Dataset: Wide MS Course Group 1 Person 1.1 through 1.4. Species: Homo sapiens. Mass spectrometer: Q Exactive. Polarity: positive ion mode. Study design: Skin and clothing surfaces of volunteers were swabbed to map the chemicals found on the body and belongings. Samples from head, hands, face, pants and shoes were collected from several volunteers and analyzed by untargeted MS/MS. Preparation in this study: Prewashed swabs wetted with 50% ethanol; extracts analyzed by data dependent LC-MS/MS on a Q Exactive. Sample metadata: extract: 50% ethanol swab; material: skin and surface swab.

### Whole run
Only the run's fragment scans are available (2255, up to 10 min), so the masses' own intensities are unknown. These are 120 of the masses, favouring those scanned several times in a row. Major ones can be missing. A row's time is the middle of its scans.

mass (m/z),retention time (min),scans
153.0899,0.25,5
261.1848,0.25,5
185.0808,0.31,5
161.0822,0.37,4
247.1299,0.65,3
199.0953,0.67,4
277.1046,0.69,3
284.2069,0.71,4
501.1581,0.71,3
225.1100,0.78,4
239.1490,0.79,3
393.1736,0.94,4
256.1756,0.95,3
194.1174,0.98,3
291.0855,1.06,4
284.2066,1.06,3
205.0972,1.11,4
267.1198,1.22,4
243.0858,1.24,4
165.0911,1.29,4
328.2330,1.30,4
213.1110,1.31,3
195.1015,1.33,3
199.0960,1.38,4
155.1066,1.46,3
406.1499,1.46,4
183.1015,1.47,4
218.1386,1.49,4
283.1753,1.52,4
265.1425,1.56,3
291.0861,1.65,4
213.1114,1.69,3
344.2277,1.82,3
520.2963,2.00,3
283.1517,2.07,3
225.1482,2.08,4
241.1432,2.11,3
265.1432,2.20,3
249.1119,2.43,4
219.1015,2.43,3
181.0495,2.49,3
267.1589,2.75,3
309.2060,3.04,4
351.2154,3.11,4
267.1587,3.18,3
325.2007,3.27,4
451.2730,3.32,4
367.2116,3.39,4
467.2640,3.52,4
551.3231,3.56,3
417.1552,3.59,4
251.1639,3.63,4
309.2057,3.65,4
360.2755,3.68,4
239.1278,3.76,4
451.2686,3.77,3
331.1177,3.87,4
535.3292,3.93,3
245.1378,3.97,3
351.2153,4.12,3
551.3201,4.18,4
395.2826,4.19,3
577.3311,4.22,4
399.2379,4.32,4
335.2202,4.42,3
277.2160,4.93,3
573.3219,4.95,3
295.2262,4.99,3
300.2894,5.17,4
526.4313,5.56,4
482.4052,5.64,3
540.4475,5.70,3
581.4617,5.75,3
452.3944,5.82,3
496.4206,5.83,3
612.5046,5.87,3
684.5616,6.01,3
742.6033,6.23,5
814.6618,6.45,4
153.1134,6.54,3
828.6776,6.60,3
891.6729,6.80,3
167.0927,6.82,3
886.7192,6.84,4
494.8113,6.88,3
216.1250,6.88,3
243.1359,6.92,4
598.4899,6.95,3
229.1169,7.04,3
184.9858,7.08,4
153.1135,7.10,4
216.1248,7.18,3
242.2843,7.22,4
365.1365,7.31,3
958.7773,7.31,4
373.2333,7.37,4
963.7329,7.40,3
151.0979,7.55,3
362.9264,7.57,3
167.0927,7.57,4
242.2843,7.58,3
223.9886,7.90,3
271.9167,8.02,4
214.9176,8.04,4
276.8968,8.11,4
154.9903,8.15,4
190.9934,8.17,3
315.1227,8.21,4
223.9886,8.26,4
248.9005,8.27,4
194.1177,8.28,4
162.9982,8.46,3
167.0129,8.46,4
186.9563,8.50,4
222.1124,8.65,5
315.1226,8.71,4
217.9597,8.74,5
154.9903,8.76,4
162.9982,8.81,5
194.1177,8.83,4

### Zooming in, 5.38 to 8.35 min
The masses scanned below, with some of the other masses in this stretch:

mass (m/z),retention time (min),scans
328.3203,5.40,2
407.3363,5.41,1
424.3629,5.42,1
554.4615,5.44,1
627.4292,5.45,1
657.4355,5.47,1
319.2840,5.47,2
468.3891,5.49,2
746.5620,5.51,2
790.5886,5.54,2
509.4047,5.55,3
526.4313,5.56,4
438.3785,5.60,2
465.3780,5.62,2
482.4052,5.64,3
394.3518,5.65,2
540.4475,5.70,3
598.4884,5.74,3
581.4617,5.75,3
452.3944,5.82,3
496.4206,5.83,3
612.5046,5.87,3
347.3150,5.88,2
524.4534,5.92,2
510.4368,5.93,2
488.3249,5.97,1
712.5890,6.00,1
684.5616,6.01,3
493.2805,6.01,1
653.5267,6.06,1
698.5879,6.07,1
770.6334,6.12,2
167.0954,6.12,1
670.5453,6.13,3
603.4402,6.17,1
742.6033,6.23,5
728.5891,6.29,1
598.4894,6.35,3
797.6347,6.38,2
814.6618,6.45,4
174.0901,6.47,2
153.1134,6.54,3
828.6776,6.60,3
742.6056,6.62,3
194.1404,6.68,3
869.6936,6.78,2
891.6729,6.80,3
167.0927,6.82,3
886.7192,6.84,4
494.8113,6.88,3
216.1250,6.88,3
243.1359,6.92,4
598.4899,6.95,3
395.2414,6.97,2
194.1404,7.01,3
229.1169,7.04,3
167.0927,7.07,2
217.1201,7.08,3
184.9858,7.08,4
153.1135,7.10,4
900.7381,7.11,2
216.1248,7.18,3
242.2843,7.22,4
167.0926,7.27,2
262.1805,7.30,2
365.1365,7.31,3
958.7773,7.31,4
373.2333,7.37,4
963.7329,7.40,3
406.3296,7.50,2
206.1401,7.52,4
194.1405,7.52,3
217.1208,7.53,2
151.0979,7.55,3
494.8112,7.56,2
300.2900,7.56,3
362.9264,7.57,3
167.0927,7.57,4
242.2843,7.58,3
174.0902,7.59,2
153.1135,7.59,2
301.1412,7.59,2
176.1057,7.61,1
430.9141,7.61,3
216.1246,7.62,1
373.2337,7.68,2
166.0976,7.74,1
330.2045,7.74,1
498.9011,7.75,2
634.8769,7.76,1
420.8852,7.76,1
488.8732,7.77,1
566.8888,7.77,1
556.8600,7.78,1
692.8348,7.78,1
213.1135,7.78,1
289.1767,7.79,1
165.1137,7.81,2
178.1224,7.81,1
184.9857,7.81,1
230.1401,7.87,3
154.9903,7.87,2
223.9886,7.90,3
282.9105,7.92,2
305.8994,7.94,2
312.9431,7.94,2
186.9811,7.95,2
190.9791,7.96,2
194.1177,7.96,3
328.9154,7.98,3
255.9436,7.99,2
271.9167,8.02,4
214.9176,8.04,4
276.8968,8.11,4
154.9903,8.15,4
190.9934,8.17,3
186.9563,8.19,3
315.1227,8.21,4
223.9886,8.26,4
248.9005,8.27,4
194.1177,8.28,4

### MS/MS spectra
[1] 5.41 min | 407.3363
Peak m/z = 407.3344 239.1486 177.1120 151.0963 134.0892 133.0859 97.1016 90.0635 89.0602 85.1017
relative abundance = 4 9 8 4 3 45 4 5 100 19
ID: Tentative: Laureth-5 (C22H46O6, [M+H]+), CCCCCCCCCCCCOCCOCCOCCOCCOCCO, or a close isomer. Chain, branch and double-bond positions are not determined. Belongs to Organic oxygen compounds / Organooxygen compounds.
Fragment ions: 85.1017: C6H13+; 97.1016: C7H13+; 151.0963: C6H15O4+; 239.1486: C10H23O6+ (C12H24 lost); 407.3344: C22H47O6+ precursor

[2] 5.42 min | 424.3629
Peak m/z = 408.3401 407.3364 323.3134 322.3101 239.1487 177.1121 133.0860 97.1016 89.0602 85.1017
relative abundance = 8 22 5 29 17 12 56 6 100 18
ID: Appears at about the same time as scan 1, and the two masses fit one molecule, C22H46O6, as [M+H]+ there and [M+NH4]+ here. So this ion is probably C22H50NO6+.
Fragment ions: 85.1017: C6H13+; 97.1016: C7H13+; 239.1487: C10H23O6+ (C12H27N lost); 322.3101: C21H40NO+; 407.3364: C22H47O6+ (NH3 lost)

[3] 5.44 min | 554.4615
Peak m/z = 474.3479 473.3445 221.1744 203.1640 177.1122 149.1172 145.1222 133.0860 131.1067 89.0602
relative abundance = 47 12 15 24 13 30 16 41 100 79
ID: Likely formula C29H60O8 ([M+NH4]+, ion C29H64NO8+). (p = 0.72).
Fragment ions: 131.1067: C7H15O2+; 145.1222: C8H17O2+; 149.1172: C7H17O3+; 203.1640: C11H23O3+; 221.1744: C11H25O4+

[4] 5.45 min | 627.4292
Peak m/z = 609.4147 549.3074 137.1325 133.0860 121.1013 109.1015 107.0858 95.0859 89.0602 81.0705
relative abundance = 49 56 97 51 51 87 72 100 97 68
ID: Best ion formula, uncertain: C38H59O7+. (p = 0.85).
Fragment ions: 81.0705: C6H9+; 95.0859: C7H11+; 107.0858: C8H11+; 109.1015: C8H13+; 121.1013: C9H13+; 137.1325: C10H17+; 609.4147: C38H57O6+ (H2O lost)

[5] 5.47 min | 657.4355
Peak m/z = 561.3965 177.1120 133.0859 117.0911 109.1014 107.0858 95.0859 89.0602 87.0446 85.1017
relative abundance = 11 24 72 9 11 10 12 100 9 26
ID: Level 4: C39H60O8 | [M+H]+.
Fragment ions: 85.1017: C6H13+; 87.0446: C4H7O2+; 95.0859: C7H11+; 107.0858: C8H11+; 109.1014: C8H13+; 117.0911: C6H13O2+; 561.3965: C37H53O4+

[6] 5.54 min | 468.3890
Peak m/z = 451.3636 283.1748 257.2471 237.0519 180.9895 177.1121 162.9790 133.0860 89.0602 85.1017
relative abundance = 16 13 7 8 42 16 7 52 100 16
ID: Likely formula C24H50O7 ([M+NH4]+, ion C24H54NO7+). (p = 0.94). Likely class: Organooxygen compounds.
Fragment ions: 85.1017: C6H13+; 257.2471: C16H33O2+; 283.1748: C12H27O7+ (C12H27N lost); 451.3636: C24H51O7+ (NH3 lost)
Structure candidates for C24H50O7 [M+NH4]+, most likely first: Hexaethylene glycol monododecyl ether, CCCCCCCCCCCCOCCOCCOCCOCCOCCOCCO 44%; other 56%

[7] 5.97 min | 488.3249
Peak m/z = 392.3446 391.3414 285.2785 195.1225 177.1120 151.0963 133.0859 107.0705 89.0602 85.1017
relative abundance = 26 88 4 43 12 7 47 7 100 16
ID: [M+NH4]+ of C22H46O8S; probably CCCCCCCCCCCCCCOCCOCCOCCOCCOS(=O)(=O)O or a near isomer. (p = 0.74). Likely class: Organic sulfuric acids and derivatives.
Fragment ions: 85.1017: C6H13+; 89.0602: C4H9O2+; 107.0705: C4H11O3+; 133.0859: C6H13O3+; 151.0963: C6H15O4+; 177.1120: C8H17O4+; 195.1225: C8H19O5+; 285.2785: C18H37O2+; 391.3414: C22H47O5+ (H3NO3S lost)

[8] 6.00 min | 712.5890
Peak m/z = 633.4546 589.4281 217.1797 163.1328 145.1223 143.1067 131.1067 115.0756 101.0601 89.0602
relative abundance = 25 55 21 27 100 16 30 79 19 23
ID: By mass alone: 163.1328 C8H19O3+, 145.1223 C8H17O2+, 143.1067 C8H15O2+, 131.1067 C7H15O2+, 115.0756 C6H11O2+, 101.0601 C5H9O2+, 89.0602 C4H9O2+. No confident formula. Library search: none.

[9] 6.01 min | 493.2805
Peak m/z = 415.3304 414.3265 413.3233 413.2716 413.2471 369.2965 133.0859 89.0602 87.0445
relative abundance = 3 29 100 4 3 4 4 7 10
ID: Elutes with scan 7, and together they fit one molecule, C22H46O8S, as [M+NH4]+ there and [M+Na]+ here. [M+Na]+ of C22H46O8S; probably CCCCCCCCCCCCCCOCCOCCOCCOCCOS(=O)(=O)O or a near isomer. (p = 0.74). Likely class: Organic sulfuric acids and derivatives.
Fragment ions: 87.0445: C4H7O2+; 89.0602: C4H9O2+; 133.0859: C6H13O3+; 413.2716: C21H42NaO4S+ (CH4O4 lost); 413.3233: C22H46NaO5+ (SO3 lost)

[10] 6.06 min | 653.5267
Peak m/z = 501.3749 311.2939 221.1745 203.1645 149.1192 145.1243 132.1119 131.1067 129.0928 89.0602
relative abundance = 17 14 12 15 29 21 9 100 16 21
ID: By mass alone: 131.1067 C7H15O2+, 89.0602 C4H9O2+. No confident formula. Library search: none.

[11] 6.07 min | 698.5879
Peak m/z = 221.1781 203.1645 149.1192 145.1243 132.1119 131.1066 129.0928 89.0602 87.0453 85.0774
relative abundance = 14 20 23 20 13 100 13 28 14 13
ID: By mass alone: 131.1066 C7H15O2+, 89.0602 C4H9O2+. No confident formula. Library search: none.

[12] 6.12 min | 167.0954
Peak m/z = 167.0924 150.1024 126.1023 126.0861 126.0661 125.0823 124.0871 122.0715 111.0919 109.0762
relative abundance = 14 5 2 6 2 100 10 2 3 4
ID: No confident formula. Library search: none.

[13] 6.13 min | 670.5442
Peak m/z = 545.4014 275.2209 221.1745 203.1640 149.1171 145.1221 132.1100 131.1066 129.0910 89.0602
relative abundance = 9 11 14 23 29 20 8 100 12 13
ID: By mass alone: 149.1171 C7H17O3+, 131.1066 C7H15O2+, 129.0910 C7H13O2+, 89.0602 C4H9O2+. Formula candidates: C39H76NO5S+, score 0.11. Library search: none.

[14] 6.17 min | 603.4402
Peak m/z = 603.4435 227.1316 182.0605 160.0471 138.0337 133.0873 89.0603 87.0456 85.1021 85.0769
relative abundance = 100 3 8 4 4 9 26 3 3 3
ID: By mass alone: 89.0603 C4H9O2+. No confident formula. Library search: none.

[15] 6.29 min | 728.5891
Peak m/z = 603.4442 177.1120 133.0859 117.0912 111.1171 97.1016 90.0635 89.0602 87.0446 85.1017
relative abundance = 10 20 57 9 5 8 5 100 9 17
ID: [M+NH4]+ of C38H78O11; a weak lead is CCCCCCCCCCCCCCCCCCOCCOCCOCCOCCOCCOCCOCCOCCOCCOCCO or something close to it. (p = 0.53). Likely class: Organooxygen compounds.
Fragment ions: 85.1017: C6H13+; 87.0446: C4H7O2+; 97.1016: C7H13+; 111.1171: C8H15+; 117.0912: C6H13O2+

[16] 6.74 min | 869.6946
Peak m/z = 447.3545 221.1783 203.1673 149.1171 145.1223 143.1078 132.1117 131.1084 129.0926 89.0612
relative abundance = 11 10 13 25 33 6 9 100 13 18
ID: By mass alone: 149.1171 C7H17O3+, 145.1223 C8H17O2+. No confident formula. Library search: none.

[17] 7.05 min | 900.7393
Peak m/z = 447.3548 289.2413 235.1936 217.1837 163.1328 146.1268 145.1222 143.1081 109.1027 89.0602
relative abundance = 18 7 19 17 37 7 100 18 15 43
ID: By mass alone: 163.1328 C8H19O3+, 89.0602 C4H9O2+. No confident formula. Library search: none.

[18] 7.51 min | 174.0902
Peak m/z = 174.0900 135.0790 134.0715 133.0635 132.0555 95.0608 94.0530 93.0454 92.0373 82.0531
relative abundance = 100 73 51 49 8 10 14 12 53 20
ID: By mass alone: 134.0715 C7H8N3+, 132.0555 C7H6N3+. No confident formula. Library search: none.

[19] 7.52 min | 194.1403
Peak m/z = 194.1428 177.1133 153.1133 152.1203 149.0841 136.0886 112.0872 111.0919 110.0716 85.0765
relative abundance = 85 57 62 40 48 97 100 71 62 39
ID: Mass differences fit NH3 to 177.1133. By mass alone: 153.1133 C7H13N4+, 112.0872 C5H10N3+, 111.0919 C6H11N2+, 110.0716 C5H8N3+, 85.0765 C4H9N2+. No confident formula. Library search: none.

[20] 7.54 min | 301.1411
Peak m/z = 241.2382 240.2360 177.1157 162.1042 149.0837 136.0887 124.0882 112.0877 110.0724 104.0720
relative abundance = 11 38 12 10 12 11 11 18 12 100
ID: Best ion formula, uncertain: C16H22NaO4+. This ion alone may not settle the call.

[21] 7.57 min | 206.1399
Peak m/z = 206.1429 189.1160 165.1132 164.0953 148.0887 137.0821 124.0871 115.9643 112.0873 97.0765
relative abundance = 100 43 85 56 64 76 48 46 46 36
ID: By mass alone: 124.0871 C6H10N3+, 112.0873 C5H10N3+, 97.0765 C5H9N2+. No confident formula. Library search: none.

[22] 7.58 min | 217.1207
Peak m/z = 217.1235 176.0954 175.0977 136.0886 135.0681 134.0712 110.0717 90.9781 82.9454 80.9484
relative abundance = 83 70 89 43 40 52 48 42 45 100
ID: By mass alone: 134.0712 C7H8N3+, 110.0717 C5H8N3+. No confident formula. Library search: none.

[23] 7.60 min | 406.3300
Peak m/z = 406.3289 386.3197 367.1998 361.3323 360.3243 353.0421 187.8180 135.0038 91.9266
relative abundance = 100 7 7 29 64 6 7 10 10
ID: Best ion formula, uncertain: C23H45NNaO3+. A better scan would help confirm this. (p = 0.82).
Fragment ions: 360.3243: C22H43NNaO+ (CH2O2 lost); 406.3289: C23H45NNaO3+ precursor
Structure candidates for C23H45NO3 [M+Na]+, most likely first: 11-(dodecanoylamino)undecanoic acid, CCCCCCCCCCCC(=O)NCCCCCCCCCCC(=O)O 6%; Serinolamide A, CCCCCCCCCCCCCC=CCCC(=O)N(C)C(CO)COC 3%; other 91%

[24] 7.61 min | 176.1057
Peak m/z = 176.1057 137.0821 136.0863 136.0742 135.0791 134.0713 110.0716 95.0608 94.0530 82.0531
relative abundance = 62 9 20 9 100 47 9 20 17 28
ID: By mass alone: 137.0821 C6H9N4+, 134.0713 C7H8N3+, 110.0716 C5H8N3+. No confident formula. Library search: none.

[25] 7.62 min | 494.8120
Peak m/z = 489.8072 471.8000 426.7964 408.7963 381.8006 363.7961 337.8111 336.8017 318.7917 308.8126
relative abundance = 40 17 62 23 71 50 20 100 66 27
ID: Likely inorganic or metal-containing ion. (p = 0.80)

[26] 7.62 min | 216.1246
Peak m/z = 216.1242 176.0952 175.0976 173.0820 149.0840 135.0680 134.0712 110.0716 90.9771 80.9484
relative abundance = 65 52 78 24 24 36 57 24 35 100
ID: Ion formula C11H14N5+; adduct and structure open. This ion alone may not settle the call.

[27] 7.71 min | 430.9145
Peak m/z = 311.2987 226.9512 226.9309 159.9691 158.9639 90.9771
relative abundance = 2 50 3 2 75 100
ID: Likely salt cluster ion. (p = 0.84)

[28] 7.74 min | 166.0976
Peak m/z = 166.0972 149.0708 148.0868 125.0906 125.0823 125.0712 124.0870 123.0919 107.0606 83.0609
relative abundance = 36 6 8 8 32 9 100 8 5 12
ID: Likely formula C8H11N3O ([M+H]+, ion C8H12N3O+). (p = 0.89).
Fragment ions: 83.0609: C4H7N2+ (C4H5NO lost); 107.0606: C6H7N2+ (C2H5NO lost); 123.0919: C7H11N2+ (HNCO lost); 124.0870: C6H10N3+ (C2H2O lost); 125.0712: C6H9N2O+ (C2H3N lost); 148.0868: C8H10N3+ (H2O lost); 149.0708: C8H9N2O+ (NH3 lost); 166.0972: C8H12N3O+ precursor
Structure candidates for C8H11N3O [M+H]+, most likely first: N-(2,5-dimethylpyrimidin-4-yl)acetamide, CC(=O)Nc1nc(C)ncc1C (in silico) 9%; CC(=O)Nc1cnc(C)nc1C (in silico) 4%; CC(=O)Nc1nc(C)cnc1C (in silico) 4%; other 83%

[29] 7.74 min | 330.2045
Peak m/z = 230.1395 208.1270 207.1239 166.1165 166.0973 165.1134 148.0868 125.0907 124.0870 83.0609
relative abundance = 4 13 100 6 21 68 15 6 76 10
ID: By mass alone: 166.0973 C8H12N3O+, 124.0870 C6H10N3+, 83.0609 C4H7N2+. No confident formula. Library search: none.

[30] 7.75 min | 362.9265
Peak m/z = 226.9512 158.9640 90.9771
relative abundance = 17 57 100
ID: Likely salt cluster ion. (p = 0.94)

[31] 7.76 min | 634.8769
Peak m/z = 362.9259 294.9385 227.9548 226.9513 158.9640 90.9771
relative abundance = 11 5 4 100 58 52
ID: Likely salt cluster ion. (p = 0.80)

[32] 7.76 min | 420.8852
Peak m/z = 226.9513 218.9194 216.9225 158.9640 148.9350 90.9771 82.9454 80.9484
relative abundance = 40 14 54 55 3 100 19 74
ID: Likely inorganic or metal-containing ion. (p = 0.80)

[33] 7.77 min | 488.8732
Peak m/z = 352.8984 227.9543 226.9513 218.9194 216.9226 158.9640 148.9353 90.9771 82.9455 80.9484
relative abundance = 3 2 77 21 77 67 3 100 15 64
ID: Likely inorganic or metal-containing ion. (p = 0.80)

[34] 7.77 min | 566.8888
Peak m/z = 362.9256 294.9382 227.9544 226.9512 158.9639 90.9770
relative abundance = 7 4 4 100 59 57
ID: Likely salt cluster ion. (p = 0.80)

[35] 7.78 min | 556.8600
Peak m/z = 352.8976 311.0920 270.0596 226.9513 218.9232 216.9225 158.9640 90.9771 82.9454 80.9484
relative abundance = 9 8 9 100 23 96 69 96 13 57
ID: Likely inorganic or metal-containing ion. (p = 0.80)

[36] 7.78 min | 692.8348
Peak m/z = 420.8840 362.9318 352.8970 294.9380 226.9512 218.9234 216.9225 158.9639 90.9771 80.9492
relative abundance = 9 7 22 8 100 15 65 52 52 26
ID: Likely inorganic or metal-containing ion. (p = 0.80)

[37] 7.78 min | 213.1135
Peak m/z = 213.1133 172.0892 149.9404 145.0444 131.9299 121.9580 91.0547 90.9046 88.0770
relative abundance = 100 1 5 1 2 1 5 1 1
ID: Likely inorganic or metal-containing ion. (p = 0.80)

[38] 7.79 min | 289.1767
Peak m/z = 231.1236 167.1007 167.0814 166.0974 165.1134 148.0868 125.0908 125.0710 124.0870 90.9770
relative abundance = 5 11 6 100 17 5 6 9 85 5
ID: Best ion formula, uncertain: C14H21N6O+. This ion alone may not settle the call. (p = 0.50).
Fragment ions: 124.0870: C6H10N3+ (C8H11N3O lost); 125.0710: C6H9N2O+ (C8H12N4 lost); 148.0868: C8H10N3+ (C6H11N3O lost); 165.1134: C8H13N4+ (C6H8N2O lost); 166.0974: C8H12N3O+ (C6H9N3 lost); 231.1236: C12H15N4O+ (C2H6N2 lost)

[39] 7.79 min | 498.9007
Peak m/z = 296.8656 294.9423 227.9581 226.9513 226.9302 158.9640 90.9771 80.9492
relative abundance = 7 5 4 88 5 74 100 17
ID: Likely salt cluster ion. (p = 0.96)

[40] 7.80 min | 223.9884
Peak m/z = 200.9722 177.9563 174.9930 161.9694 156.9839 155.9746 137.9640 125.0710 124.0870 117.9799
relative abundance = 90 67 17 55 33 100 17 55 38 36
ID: Likely inorganic or metal-containing ion. (p = 0.80)

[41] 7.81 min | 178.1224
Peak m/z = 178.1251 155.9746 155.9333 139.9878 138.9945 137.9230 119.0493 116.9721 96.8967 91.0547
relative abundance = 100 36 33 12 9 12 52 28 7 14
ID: Mass differences fit C3H9N to 119.0493. By mass alone: 91.0547 C7H7+. No confident formula. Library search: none.

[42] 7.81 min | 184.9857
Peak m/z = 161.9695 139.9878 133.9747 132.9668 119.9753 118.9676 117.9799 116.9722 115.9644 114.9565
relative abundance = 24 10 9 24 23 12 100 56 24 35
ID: Likely inorganic or metal-containing ion. (p = 0.80)

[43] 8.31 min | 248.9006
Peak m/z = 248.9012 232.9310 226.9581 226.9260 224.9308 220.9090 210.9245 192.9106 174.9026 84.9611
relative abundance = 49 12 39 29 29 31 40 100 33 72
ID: Likely inorganic or metal-containing ion. (p = 0.80)

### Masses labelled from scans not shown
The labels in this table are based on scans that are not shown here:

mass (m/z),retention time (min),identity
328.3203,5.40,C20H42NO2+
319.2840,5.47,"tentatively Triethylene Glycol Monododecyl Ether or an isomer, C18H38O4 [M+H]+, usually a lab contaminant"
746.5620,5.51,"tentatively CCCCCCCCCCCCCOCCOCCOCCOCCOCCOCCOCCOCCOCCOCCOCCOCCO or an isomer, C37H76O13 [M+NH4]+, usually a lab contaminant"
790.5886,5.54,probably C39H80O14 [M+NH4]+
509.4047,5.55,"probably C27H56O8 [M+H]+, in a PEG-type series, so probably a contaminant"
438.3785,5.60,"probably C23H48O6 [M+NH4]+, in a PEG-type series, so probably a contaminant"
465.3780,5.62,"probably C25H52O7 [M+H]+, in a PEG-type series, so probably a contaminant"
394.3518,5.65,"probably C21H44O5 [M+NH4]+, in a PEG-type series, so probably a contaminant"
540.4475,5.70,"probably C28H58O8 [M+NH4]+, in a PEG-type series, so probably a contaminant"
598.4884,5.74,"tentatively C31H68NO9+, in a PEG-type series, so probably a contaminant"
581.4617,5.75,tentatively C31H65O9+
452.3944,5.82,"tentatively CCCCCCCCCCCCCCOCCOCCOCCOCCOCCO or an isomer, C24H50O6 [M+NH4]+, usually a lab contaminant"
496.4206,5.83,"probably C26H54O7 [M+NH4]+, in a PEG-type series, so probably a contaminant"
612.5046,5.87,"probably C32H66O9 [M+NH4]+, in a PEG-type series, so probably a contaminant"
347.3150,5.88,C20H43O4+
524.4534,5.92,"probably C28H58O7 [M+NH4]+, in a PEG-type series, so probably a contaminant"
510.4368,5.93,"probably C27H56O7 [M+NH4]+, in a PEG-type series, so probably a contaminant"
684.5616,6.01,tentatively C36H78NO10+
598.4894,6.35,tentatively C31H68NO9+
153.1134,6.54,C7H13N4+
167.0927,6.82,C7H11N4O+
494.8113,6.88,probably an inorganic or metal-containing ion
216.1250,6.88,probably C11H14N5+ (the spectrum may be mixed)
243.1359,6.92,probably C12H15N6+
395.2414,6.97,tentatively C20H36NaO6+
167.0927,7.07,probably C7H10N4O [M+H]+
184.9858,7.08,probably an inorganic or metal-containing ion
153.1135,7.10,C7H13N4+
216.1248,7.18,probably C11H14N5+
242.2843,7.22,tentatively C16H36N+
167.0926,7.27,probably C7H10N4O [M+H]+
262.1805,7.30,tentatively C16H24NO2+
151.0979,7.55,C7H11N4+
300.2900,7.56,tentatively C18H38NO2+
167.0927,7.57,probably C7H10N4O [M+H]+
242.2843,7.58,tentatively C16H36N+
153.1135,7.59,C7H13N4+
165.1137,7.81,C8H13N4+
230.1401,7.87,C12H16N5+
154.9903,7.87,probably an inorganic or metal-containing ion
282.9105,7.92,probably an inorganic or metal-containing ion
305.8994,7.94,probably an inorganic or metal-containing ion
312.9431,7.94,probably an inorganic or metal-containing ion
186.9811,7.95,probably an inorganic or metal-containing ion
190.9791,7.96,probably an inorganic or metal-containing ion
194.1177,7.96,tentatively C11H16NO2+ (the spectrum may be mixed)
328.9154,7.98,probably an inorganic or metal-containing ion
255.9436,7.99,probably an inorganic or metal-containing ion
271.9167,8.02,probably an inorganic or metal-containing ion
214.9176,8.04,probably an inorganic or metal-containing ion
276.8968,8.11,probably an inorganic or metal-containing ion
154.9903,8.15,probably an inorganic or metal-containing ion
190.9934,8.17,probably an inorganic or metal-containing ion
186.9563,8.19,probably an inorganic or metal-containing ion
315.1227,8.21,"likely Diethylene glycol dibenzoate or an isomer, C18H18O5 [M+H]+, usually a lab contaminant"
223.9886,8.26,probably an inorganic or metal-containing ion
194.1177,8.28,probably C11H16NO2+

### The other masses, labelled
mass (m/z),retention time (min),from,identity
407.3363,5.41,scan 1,"tentatively Laureth-5 or an isomer, C22H46O6 [M+H]+, usually a lab contaminant"
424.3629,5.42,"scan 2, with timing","probably [M+NH4]+ of the molecule that gives 407.3363 (tentatively Laureth-5 or an isomer), usually a lab contaminant"
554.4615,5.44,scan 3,"probably C29H60O8 [M+NH4]+, in a PEG-type series, so probably a contaminant"
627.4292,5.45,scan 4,tentatively C38H59O7+
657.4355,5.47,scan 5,probably C39H60O8 [M+H]+
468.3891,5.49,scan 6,"probably C24H50O7 [M+NH4]+, in a PEG-type series, so probably a contaminant"
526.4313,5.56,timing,"probably [M+NH4]+ of the molecule that gives 509.4047 (C27H56O8), in a PEG-type series, so probably a contaminant"
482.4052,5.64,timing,"probably [M+NH4]+ of the molecule that gives 465.3780 (C25H52O7), in a PEG-type series, so probably a contaminant"
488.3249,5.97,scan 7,"likely CCCCCCCCCCCCCCOCCOCCOCCOCCOS(=O)(=O)O or an isomer, C22H46O8S [M+NH4]+, usually a lab contaminant"
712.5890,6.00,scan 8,unlabelled
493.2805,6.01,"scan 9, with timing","probably [M+Na]+ of the molecule that gives 488.3249 (likely CCCCCCCCCCCCCCOCCOCCOCCOCCOS(=O)(=O)O or an isomer), usually a lab contaminant"
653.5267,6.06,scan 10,unlabelled
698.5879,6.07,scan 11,unlabelled
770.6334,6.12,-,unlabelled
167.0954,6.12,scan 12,unlabelled
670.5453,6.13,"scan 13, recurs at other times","unlabelled (perhaps background, or a peak's tail)"
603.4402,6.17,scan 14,unlabelled
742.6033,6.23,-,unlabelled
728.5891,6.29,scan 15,"tentatively CCCCCCCCCCCCCCCCCCOCCOCCOCCOCCOCCOCCOCCOCCOCCOCCO or an isomer, C38H78O11 [M+NH4]+, usually a lab contaminant"
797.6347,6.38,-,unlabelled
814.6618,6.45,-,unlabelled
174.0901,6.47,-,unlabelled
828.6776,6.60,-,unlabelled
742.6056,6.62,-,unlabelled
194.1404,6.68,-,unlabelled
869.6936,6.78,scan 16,unlabelled
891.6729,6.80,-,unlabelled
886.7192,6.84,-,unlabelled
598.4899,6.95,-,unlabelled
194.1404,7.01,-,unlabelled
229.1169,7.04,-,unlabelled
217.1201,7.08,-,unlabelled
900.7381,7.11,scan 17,unlabelled
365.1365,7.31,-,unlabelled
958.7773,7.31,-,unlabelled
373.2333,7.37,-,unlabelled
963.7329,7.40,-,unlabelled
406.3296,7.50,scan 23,tentatively C23H45NNaO3+
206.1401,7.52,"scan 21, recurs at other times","unlabelled (perhaps background, or a peak's tail)"
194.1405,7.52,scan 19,unlabelled
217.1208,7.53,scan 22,unlabelled
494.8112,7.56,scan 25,probably an inorganic or metal-containing ion
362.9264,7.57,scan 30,probably a salt cluster ion
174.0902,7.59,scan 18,unlabelled
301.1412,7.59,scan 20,tentatively C16H22NaO4+
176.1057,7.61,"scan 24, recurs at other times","unlabelled (perhaps background, or a peak's tail)"
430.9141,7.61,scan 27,probably a salt cluster ion
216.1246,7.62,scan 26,probably C11H14N5+
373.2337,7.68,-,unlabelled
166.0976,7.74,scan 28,probably C8H11N3O [M+H]+
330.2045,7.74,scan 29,unlabelled
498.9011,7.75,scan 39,probably a salt cluster ion
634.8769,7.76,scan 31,probably a salt cluster ion
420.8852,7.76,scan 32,probably an inorganic or metal-containing ion
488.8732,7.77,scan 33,probably an inorganic or metal-containing ion
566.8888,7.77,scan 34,probably a salt cluster ion
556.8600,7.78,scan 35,probably an inorganic or metal-containing ion
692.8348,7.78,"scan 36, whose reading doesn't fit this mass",unlabelled
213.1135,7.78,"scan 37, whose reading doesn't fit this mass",unlabelled
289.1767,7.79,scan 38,tentatively C14H21N6O+
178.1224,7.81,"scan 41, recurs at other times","unlabelled (perhaps background, or a peak's tail)"
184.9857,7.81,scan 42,probably an inorganic or metal-containing ion
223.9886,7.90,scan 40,probably an inorganic or metal-containing ion
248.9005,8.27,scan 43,probably an inorganic or metal-containing ion

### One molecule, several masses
- At 5.41 min, 2 masses probably come from one molecule, tentatively Laureth-5 or an isomer (C22H46O6), usually a lab contaminant: 407.3363 [M+H]+ and 424.3629 [M+NH4]+.
- At 5.55 min, 2 masses probably come from one molecule, C27H56O8, in a PEG-type series, so probably a contaminant: 509.4047 [M+H]+ and 526.4313 [M+NH4]+.
- At 5.62 min, 2 masses probably come from one molecule, C25H52O7, in a PEG-type series, so probably a contaminant: 465.3780 [M+H]+ and 482.4052 [M+NH4]+.
- At 5.97 min, 2 masses probably come from one molecule, likely CCCCCCCCCCCCCCOCCOCCOCCOCCOS(=O)(=O)O or an isomer (C22H46O8S), usually a lab contaminant: 488.3249 [M+NH4]+ and 493.2805 [M+Na]+.